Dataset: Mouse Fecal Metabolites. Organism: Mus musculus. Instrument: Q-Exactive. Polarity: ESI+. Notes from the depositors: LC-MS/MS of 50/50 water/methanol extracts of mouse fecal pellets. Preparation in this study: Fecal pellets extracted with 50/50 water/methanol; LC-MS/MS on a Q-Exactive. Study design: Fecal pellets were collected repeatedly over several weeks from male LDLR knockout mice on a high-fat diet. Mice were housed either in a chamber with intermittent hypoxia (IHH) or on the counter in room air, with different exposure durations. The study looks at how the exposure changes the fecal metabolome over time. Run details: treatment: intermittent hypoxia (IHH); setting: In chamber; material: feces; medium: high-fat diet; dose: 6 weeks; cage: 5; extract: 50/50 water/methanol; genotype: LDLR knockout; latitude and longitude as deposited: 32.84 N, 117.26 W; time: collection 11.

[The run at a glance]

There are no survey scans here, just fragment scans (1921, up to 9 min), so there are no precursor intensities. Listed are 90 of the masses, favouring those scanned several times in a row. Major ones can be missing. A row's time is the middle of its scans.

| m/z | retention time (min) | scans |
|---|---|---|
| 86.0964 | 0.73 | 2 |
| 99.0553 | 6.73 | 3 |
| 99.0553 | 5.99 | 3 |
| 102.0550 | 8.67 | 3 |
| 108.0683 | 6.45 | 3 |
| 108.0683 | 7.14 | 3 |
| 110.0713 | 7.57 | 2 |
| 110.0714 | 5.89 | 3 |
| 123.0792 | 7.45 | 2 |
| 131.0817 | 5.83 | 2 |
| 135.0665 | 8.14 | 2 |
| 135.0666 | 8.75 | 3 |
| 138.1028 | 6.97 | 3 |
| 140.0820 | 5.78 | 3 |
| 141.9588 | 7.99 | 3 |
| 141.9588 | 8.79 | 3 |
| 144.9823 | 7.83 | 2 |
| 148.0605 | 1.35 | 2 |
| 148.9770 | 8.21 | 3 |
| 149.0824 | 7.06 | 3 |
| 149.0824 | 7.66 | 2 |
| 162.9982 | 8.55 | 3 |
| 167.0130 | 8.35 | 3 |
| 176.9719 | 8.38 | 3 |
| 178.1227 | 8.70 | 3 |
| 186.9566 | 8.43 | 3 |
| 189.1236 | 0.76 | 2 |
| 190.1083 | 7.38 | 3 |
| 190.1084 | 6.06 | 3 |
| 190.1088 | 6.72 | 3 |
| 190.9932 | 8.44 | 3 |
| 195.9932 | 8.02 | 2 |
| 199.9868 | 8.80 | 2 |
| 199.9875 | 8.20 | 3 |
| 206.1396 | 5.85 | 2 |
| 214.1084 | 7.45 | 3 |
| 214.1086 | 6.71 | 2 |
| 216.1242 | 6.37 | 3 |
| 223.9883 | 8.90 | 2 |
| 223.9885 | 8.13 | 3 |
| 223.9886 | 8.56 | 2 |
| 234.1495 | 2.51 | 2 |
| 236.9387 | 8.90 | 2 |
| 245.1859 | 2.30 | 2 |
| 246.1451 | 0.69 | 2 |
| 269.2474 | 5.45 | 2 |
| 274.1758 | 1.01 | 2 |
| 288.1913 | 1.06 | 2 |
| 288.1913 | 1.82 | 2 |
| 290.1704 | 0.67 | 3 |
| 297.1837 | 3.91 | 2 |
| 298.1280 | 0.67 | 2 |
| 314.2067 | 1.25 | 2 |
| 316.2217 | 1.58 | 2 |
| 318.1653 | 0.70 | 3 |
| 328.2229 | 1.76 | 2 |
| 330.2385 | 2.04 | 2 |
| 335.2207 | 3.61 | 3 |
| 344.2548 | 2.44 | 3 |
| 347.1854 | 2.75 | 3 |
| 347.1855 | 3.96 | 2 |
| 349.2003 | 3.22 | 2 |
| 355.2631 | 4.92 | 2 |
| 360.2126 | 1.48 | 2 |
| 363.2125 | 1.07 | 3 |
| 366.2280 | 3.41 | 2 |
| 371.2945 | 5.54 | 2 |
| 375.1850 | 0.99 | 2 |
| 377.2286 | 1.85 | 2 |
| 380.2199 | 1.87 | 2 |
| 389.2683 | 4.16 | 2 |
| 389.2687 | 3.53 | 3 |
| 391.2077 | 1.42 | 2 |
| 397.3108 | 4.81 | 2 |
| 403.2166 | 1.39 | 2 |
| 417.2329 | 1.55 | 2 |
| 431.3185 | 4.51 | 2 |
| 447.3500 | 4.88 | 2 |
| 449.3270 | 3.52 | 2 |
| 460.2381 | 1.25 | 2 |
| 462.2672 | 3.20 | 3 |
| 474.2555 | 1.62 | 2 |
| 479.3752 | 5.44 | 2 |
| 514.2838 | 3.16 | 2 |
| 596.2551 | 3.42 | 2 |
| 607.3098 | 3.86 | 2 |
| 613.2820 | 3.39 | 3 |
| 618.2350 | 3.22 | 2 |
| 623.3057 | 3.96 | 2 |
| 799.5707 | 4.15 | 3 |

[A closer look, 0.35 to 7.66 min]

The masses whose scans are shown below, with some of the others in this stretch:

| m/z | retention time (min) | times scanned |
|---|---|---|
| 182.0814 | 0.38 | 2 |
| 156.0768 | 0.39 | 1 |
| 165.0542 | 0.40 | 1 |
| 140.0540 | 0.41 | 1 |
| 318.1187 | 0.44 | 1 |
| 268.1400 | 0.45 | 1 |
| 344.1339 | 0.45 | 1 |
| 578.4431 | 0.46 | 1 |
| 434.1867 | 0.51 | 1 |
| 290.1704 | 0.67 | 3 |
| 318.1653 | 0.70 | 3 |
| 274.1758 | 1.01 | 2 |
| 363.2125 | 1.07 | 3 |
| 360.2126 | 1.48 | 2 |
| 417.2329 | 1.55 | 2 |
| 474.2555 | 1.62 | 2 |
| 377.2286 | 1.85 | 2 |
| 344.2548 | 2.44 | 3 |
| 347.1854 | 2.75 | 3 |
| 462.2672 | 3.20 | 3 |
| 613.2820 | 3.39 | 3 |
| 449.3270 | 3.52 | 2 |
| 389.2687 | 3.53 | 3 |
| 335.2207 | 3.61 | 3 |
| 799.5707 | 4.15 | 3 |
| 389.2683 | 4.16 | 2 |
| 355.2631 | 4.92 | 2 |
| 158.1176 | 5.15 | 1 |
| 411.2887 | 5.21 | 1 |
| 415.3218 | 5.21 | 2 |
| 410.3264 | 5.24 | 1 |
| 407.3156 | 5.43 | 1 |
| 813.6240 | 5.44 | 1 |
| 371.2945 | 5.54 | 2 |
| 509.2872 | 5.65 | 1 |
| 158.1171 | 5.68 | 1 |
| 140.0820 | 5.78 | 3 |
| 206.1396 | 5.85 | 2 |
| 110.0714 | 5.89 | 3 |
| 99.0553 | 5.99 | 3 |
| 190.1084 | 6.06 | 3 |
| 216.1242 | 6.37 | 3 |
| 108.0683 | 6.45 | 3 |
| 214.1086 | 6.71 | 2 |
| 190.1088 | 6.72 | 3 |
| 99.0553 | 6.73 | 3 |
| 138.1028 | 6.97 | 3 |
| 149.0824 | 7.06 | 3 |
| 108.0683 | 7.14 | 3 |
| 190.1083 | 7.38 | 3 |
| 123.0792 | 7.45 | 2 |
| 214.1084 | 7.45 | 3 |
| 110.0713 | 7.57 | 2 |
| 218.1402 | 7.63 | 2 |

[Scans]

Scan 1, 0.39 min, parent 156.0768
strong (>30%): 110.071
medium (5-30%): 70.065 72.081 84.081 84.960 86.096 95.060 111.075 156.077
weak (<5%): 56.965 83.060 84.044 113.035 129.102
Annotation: [M+H]+ of C6H9N3O2, probably histidine, NC(Cc1c[nH]cn1)C(=O)O. Estimated probability 0.78.
Possible structures for C6H9N3O2 [M+H]+ (probability):
78% histidine, NC(Cc1c[nH]cn1)C(=O)O
22% other
Assigned peaks:
m/z 70.065 C4H8N+ (C2H2N2O2 lost)
m/z 72.081 C4H10N+ (C2N2O2 lost)
m/z 84.081 C5H10N+ (CN2O2 lost)
m/z 95.060 C5H7N2+ (CH3NO2 lost)
m/z 110.071 C5H8N3+ histidine immonium
m/z 156.077 precursor

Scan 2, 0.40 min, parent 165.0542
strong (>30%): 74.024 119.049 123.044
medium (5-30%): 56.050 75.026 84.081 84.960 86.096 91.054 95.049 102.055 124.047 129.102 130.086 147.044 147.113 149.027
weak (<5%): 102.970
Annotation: Precursor loses H2O to 147.044, C2H2O to 123.044, CH2O2 to 119.049. Fragments with one fitting formula: 102.055 C4H8NO2+, 91.054 C7H7+, 86.096 C5H12N+, 56.050 C3H6N+. Possible markers: 86.096 (leucine or isoleucine immonium).

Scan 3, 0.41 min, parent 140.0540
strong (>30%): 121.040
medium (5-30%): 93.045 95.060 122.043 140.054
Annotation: Tentatively Urocanic acid, O=C(O)C=Cc1cnc[nH]1 (C6H6N2O2, [M+H]+). What was isolated is the M+1 isotope of that ion. Estimated probability 0.63.

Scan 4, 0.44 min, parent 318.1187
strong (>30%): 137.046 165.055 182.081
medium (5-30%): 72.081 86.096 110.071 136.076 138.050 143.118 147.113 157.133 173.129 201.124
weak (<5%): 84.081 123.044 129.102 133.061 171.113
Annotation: Fragments with one fitting formula: 86.096 C5H12N+, 72.081 C4H10N+. Possible markers: 86.096 (leucine or isoleucine immonium).

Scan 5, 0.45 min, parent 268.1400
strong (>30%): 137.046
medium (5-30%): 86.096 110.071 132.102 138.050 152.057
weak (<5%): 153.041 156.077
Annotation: Ion formula probably C10H22NO7+. This ion alone may not settle the call.

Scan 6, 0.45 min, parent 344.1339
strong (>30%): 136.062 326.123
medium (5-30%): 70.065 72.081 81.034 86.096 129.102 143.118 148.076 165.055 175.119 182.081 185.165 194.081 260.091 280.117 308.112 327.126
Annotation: Ion formula C15H22NO8+; adduct and structure open. Estimated probability 0.99. Class: Carboxylic acids and derivatives.
Assigned peaks:
m/z 70.065 C4H8N+
m/z 72.081 C4H10N+
m/z 81.034 C5H5O+
m/z 86.096 C5H12N+
m/z 148.076 C9H10NO+ (C6H12O7 lost)
m/z 165.055 C9H9O3+ (C6H13NO5 lost)
m/z 182.081 C9H12NO3+ (C6H10O5 lost)
m/z 194.081 C10H12NO3+ (C5H10O5 lost)
m/z 260.091 C14H14NO4+
m/z 280.117 C14H18NO5+ (CH2O2 + H2O lost)
m/z 308.112 C15H18NO6+ (2 H2O lost)
m/z 326.123 C15H20NO7+ (H2O lost)

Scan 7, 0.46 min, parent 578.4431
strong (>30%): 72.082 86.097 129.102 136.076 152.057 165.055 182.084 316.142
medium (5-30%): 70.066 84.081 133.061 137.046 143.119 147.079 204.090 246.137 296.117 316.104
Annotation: Fragments with one fitting formula: 86.097 C5H12N+, 84.081 C5H10N+, 72.082 C4H10N+, 70.066 C4H8N+. Possible markers: 86.097 (leucine or isoleucine immonium), 84.081 (lysine or pipecolate immonium), 70.066 (proline immonium).

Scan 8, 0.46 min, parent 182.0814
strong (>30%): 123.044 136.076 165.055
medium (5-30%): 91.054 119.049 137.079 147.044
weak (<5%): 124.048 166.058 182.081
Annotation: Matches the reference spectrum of Tyrosine. Formula C9H11NO3, ion [M+H]+, structure NC(Cc1ccc(O)cc1)C(=O)O. No standard was run, so an isomer is possible.
Assigned peaks:
m/z 91.054 C7H7+ (C2H5NO3 lost)
m/z 119.049 C8H7O+ (CH5NO2 lost)
m/z 123.044 C7H7O2+ (C2H5NO lost)
m/z 136.076 C8H10NO+ (CH2O2 lost)
m/z 147.044 C9H7O2+ (H2O + NH3 lost)
m/z 165.055 C9H9O3+ (NH3 lost)
m/z 182.081 precursor

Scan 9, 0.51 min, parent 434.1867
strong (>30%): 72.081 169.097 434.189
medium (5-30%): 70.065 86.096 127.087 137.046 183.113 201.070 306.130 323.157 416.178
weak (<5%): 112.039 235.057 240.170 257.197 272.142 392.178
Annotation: Ion C17H32N5O4S2+, likely [M+H]+ of C17H31N5O4S2; structure open. Estimated probability 0.86.
Assigned peaks:
m/z 70.065 C4H8N+
m/z 72.081 C4H10N+
m/z 86.096 C5H12N+
m/z 112.039 C5H6NO2+
m/z 127.087 C6H11N2O+
m/z 169.097 C8H13N2O2+
m/z 183.113 C9H15N2O2+
m/z 240.170 C12H22N3O2+ (C5H10N2O2S2 lost)
m/z 257.197 C12H25N4O2+ (C5H7NO2S2 lost)
m/z 272.142 C12H22N3O2S+ (C5H10N2O2S lost)
m/z 306.130 C12H24N3O2S2+ (C5H8N2O2 lost)
m/z 323.157 C12H27N4O2S2+ (C5H5NO2 lost)
m/z 392.178 C15H30N5O3S2+ (C2H2O lost)
m/z 416.178 C17H30N5O3S2+ (H2O lost)
m/z 434.189 precursor

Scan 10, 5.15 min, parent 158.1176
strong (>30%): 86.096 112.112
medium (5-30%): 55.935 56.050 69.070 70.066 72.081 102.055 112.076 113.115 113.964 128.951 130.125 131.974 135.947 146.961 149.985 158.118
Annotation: Ion formula C8H16NO2+; adduct and structure open. Estimated probability 0.99.
Assigned peaks:
m/z 56.050 C3H6N+ (C5H10O2 lost)
m/z 69.070 C5H9+ (C3H7NO2 lost)
m/z 70.066 C4H8N+ (C4H8O2 lost)
m/z 72.081 C4H10N+ (C4H6O2 lost)
m/z 86.096 C5H12N+ (C3H4O2 lost)
m/z 102.055 C4H8NO2+ (C4H8 lost)
m/z 112.076 C6H10NO+ (C2H6O lost)
m/z 112.112 C7H14N+ (CH2O2 lost)
m/z 158.118 precursor

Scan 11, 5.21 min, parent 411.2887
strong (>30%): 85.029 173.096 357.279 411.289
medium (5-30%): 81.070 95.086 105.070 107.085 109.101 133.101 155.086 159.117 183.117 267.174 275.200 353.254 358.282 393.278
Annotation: Ion formula C27H39O3+; adduct and structure open. Estimated probability 0.97.
Assigned peaks:
m/z 81.070 C6H9+
m/z 85.029 C4H5O2+
m/z 95.086 C7H11+
m/z 105.070 C8H9+
m/z 107.085 C8H11+
m/z 109.101 C8H13+
m/z 133.101 C10H13+
m/z 155.086 C12H11+
m/z 159.117 C12H15+
m/z 173.096 C12H13O+
m/z 183.117 C14H15+
m/z 267.174 C19H23O+ (C8H16O2 lost)
m/z 275.200 C18H27O2+ (C9H12O lost)
m/z 357.279 C24H37O2+ (C3H2O lost)
m/z 393.278 C27H37O2+ (H2O lost)
m/z 411.289 precursor

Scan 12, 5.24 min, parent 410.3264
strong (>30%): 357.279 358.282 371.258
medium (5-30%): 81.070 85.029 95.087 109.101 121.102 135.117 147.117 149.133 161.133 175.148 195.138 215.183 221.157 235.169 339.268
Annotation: Ion C24H44NO4+, likely [M+NH4]+ of C24H40O4; structure open. Estimated probability 0.94. Class: Steroids and steroid derivatives.
Assigned peaks:
m/z 81.070 C6H9+
m/z 85.029 C4H5O2+
m/z 95.087 C7H11+
m/z 109.101 C8H13+
m/z 121.102 C9H13+
m/z 135.117 C10H15+
m/z 147.117 C11H15+
m/z 149.133 C11H17+
m/z 161.133 C12H17+
m/z 175.148 C13H19+
m/z 195.138 C12H19O2+
m/z 235.169 C15H23O2+ (C9H21NO2 lost)
m/z 339.268 C24H35O+
m/z 357.279 C24H37O2+ (2 H2O + NH3 lost)

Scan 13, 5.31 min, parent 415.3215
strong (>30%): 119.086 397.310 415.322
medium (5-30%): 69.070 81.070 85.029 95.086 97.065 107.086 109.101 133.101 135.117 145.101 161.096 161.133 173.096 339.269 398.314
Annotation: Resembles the [M+H-H2O]+ spectrum of cholestan-6-oxo-3,5-diol (LMST01010126) (CC(C)CCCC(C)C1CCC2C3CC(=O)C4(O)CC(O)CCC4(C)C3CCC12C, m/z 401.3414); the precursor differs by +O -H2. Ion formula C27H43O3+. The scaffold is a hypothesis.
Assigned peaks:
m/z 69.070 C5H9+
m/z 81.070 C6H9+
m/z 95.086 C7H11+
m/z 97.065 C6H9O+
m/z 107.086 C8H11+
m/z 109.101 C8H13+
m/z 119.086 C9H11+
m/z 133.101 C10H13+
m/z 135.117 C10H15+
m/z 145.101 C11H13+
m/z 161.096 C11H13O+
m/z 161.133 C12H17+
m/z 173.096 C12H13O+
m/z 339.269 C24H35O+ (C3H8O2 lost)
m/z 397.310 C27H41O2+ (H2O lost)
m/z 415.322 precursor

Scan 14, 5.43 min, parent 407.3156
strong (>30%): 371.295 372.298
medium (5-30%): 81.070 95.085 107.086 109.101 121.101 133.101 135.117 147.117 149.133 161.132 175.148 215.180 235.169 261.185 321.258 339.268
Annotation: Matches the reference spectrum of Methyl Deoxycholate. Formula C25H42O4, ion [M+H]+, structure COC(=O)CCC(C)C1CCC2C3CCC4CC(O)CCC4(C)C3CC(O)C12C.
Assigned peaks:
m/z 81.070 C6H9+
m/z 95.085 C7H11+
m/z 107.086 C8H11+
m/z 109.101 C8H13+
m/z 121.101 C9H13+
m/z 133.101 C10H13+
m/z 135.117 C10H15+
m/z 147.117 C11H15+
m/z 149.133 C11H17+
m/z 161.132 C12H17+
m/z 175.148 C13H19+
m/z 215.180 C16H23+ (C9H20O4 lost)
m/z 235.169 C15H23O2+ (C10H20O2 lost)
m/z 261.185 C17H25O2+ (C8H18O2 lost)
m/z 321.258 C24H33+
m/z 339.268 C24H35O+
m/z 371.295 C25H39O2+ (2 H2O lost)

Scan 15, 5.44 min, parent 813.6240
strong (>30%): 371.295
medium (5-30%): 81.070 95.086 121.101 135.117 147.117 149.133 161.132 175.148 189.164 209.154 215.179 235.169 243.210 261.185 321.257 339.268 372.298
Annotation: Comes out with scan 14, and together they fit one molecule, C25H42O4, as [M+H]+ there and [2M+H]+ here. So this ion is probably C50H85O8+.
Possible structures for C25H42O4 [2M+H]+ (probability):
21% COC(=O)CCC(C)C1CCC2C3CC(O)C4CC(O)CCC4(C)C3CCC12C
14% COC(=O)CCC(C)C1CCC2C3C(O)CC4CC(O)CCC4(C)C3CCC12C
4% Methyl Deoxycholate, COC(=O)CCC(C)C1CCC2C3CCC4CC(O)CCC4(C)C3CC(O)C12C
4% COC(=O)CCC(C)C1CCC2C3CCC4CC(O)CCC4(C)C3C(O)CC12C
3% COC(=O)CCC(C)C1CCC2C3CCC4(O)CC(O)CCC4(C)C3CCC12C
54% other
Assigned peaks:
m/z 81.070 C6H9+
m/z 95.086 C7H11+
m/z 121.101 C9H13+
m/z 135.117 C10H15+
m/z 147.117 C11H15+
m/z 149.133 C11H17+
m/z 161.132 C12H17+
m/z 175.148 C13H19+
m/z 189.164 C14H21+
m/z 209.154 C13H21O2+
m/z 215.179 C16H23+
m/z 235.169 C15H23O2+
m/z 243.210 C18H27+
m/z 261.185 C17H25O2+
m/z 321.257 C24H33+
m/z 339.268 C24H35O+
m/z 371.295 C25H39O2+

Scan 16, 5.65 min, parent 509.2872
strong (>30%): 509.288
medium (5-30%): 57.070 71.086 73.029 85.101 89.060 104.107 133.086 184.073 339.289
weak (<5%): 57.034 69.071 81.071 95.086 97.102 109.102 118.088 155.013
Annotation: Ion formula C29H42NaO6+; adduct and structure open. This ion alone may not settle the call. Estimated probability 0.97.
Assigned peaks:
m/z 57.034 C3H5O+
m/z 57.070 C4H9+
m/z 69.071 C5H9+
m/z 71.086 C5H11+
m/z 73.029 C3H5O2+
m/z 81.071 C6H9+
m/z 85.101 C6H13+
m/z 95.086 C7H11+
m/z 97.102 C7H13+
m/z 109.102 C8H13+
m/z 509.288 precursor

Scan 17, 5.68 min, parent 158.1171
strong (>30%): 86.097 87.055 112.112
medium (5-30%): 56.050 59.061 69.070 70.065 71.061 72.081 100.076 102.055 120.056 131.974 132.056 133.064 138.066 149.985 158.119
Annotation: Ion formula C8H16NO2+; adduct and structure open. Estimated probability 0.99.
Assigned peaks:
m/z 56.050 C3H6N+ (C5H10O2 lost)
m/z 69.070 C5H9+ (C3H7NO2 lost)
m/z 70.065 C4H8N+ (C4H8O2 lost)
m/z 72.081 C4H10N+ (C4H6O2 lost)
m/z 86.097 C5H12N+ (C3H4O2 lost)
m/z 100.076 C5H10NO+ (C3H6O lost)
m/z 102.055 C4H8NO2+ (C4H8 lost)
m/z 112.112 C7H14N+ (CH2O2 lost)
m/z 158.119 precursor

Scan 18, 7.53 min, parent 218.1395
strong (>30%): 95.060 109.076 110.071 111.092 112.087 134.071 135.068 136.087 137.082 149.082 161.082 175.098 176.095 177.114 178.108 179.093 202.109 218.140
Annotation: Ion formula C11H16N5+; adduct and structure open. Estimated probability 0.95.
Assigned peaks:
m/z 95.060 C5H7N2+ (C6H9N3 lost)
m/z 109.076 C6H9N2+ (C5H7N3 lost)
m/z 110.071 C5H8N3+ (C6H8N2 lost)
m/z 111.092 C6H11N2+ (C5H5N3 lost)
m/z 112.087 C5H10N3+ (C6H6N2 lost)
m/z 134.071 C7H8N3+ (C4H8N2 lost)
m/z 136.087 C7H10N3+ (C4H6N2 lost)
m/z 137.082 C6H9N4+ (C5H7N lost)
m/z 149.082 C7H9N4+ (C4H7N lost)
m/z 161.082 C8H9N4+ (C3H7N lost)
m/z 175.098 C9H11N4+ (C2H5N lost)
m/z 178.108 C8H12N5+ (C3H4 lost)
m/z 202.109 C10H12N5+ (CH4 lost)
m/z 218.140 precursor

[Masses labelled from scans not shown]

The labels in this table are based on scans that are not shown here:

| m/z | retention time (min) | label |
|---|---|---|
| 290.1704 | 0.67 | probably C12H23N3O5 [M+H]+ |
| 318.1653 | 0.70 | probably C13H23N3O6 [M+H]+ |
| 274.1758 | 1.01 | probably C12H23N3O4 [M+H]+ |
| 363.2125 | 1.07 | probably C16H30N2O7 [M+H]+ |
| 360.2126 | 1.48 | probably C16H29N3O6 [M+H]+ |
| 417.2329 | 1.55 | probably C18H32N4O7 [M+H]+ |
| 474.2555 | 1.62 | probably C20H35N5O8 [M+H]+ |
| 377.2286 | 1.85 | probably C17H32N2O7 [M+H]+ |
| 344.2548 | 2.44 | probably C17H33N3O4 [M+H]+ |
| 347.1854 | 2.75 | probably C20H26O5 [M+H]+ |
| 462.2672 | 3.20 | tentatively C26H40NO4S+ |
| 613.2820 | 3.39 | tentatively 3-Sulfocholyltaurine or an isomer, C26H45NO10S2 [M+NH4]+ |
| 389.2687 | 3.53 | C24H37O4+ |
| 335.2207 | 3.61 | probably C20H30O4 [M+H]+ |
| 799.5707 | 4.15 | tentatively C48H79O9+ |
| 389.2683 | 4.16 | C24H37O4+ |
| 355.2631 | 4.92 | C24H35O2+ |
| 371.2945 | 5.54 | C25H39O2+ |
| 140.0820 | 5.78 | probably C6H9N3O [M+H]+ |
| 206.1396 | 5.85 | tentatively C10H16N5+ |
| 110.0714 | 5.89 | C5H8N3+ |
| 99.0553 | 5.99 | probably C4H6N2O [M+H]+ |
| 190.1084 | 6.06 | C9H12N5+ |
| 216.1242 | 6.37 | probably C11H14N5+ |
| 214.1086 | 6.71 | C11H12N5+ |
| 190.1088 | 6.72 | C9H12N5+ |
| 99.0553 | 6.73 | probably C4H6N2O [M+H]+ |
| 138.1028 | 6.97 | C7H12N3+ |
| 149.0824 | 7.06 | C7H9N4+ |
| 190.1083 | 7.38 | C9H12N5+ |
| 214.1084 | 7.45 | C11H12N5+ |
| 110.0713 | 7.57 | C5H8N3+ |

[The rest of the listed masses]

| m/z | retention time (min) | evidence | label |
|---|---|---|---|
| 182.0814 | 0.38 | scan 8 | putatively Tyrosine, C9H11NO3 [M+H]+ |
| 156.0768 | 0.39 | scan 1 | likely histidine, C6H9N3O2 [M+H]+ |
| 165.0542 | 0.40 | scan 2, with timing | probably [M+H-NH3]+ of the molecule that gives 182.0814 (putatively Tyrosine) |
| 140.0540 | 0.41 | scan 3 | perhaps an isotope peak of C6H7N2O2+ |
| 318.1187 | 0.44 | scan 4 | unassigned |
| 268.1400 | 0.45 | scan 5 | tentatively C10H22NO7+ |
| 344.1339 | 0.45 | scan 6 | C15H22NO8+ |
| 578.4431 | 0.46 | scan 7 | unassigned |
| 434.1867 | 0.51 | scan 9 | probably C17H31N5O4S2 [M+H]+ |
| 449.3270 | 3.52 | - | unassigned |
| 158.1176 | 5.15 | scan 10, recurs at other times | C8H16NO2+ (perhaps background, or a peak's tail) |
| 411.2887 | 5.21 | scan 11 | C27H39O3+ |
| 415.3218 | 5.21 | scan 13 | C27H43O3+ |
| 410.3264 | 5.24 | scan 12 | probably C24H40O4 [M+NH4]+ |
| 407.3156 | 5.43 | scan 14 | putatively Methyl Deoxycholate, C25H42O4 [M+H]+ |
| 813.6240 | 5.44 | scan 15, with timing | probably [2M+H]+ of the molecule that gives 407.3156 (putatively Methyl Deoxycholate) |
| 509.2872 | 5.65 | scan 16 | probably C29H42NaO6+ |
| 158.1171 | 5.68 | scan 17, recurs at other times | C8H16NO2+ (perhaps background, or a peak's tail) |
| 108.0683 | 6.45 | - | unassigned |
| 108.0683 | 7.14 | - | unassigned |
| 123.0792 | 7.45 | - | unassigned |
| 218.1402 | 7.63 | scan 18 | C11H16N5+ |

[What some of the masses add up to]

- At 0.38 min, 2 masses probably come from one molecule, putatively Tyrosine (C9H11NO3): 182.0814 [M+H]+ and 165.0542 [M+H-NH3]+.
- At 5.43 min, 2 masses probably come from one molecule, putatively Methyl Deoxycholate (C25H42O4): 407.3156 [M+H]+ and 813.6240 [2M+H]+.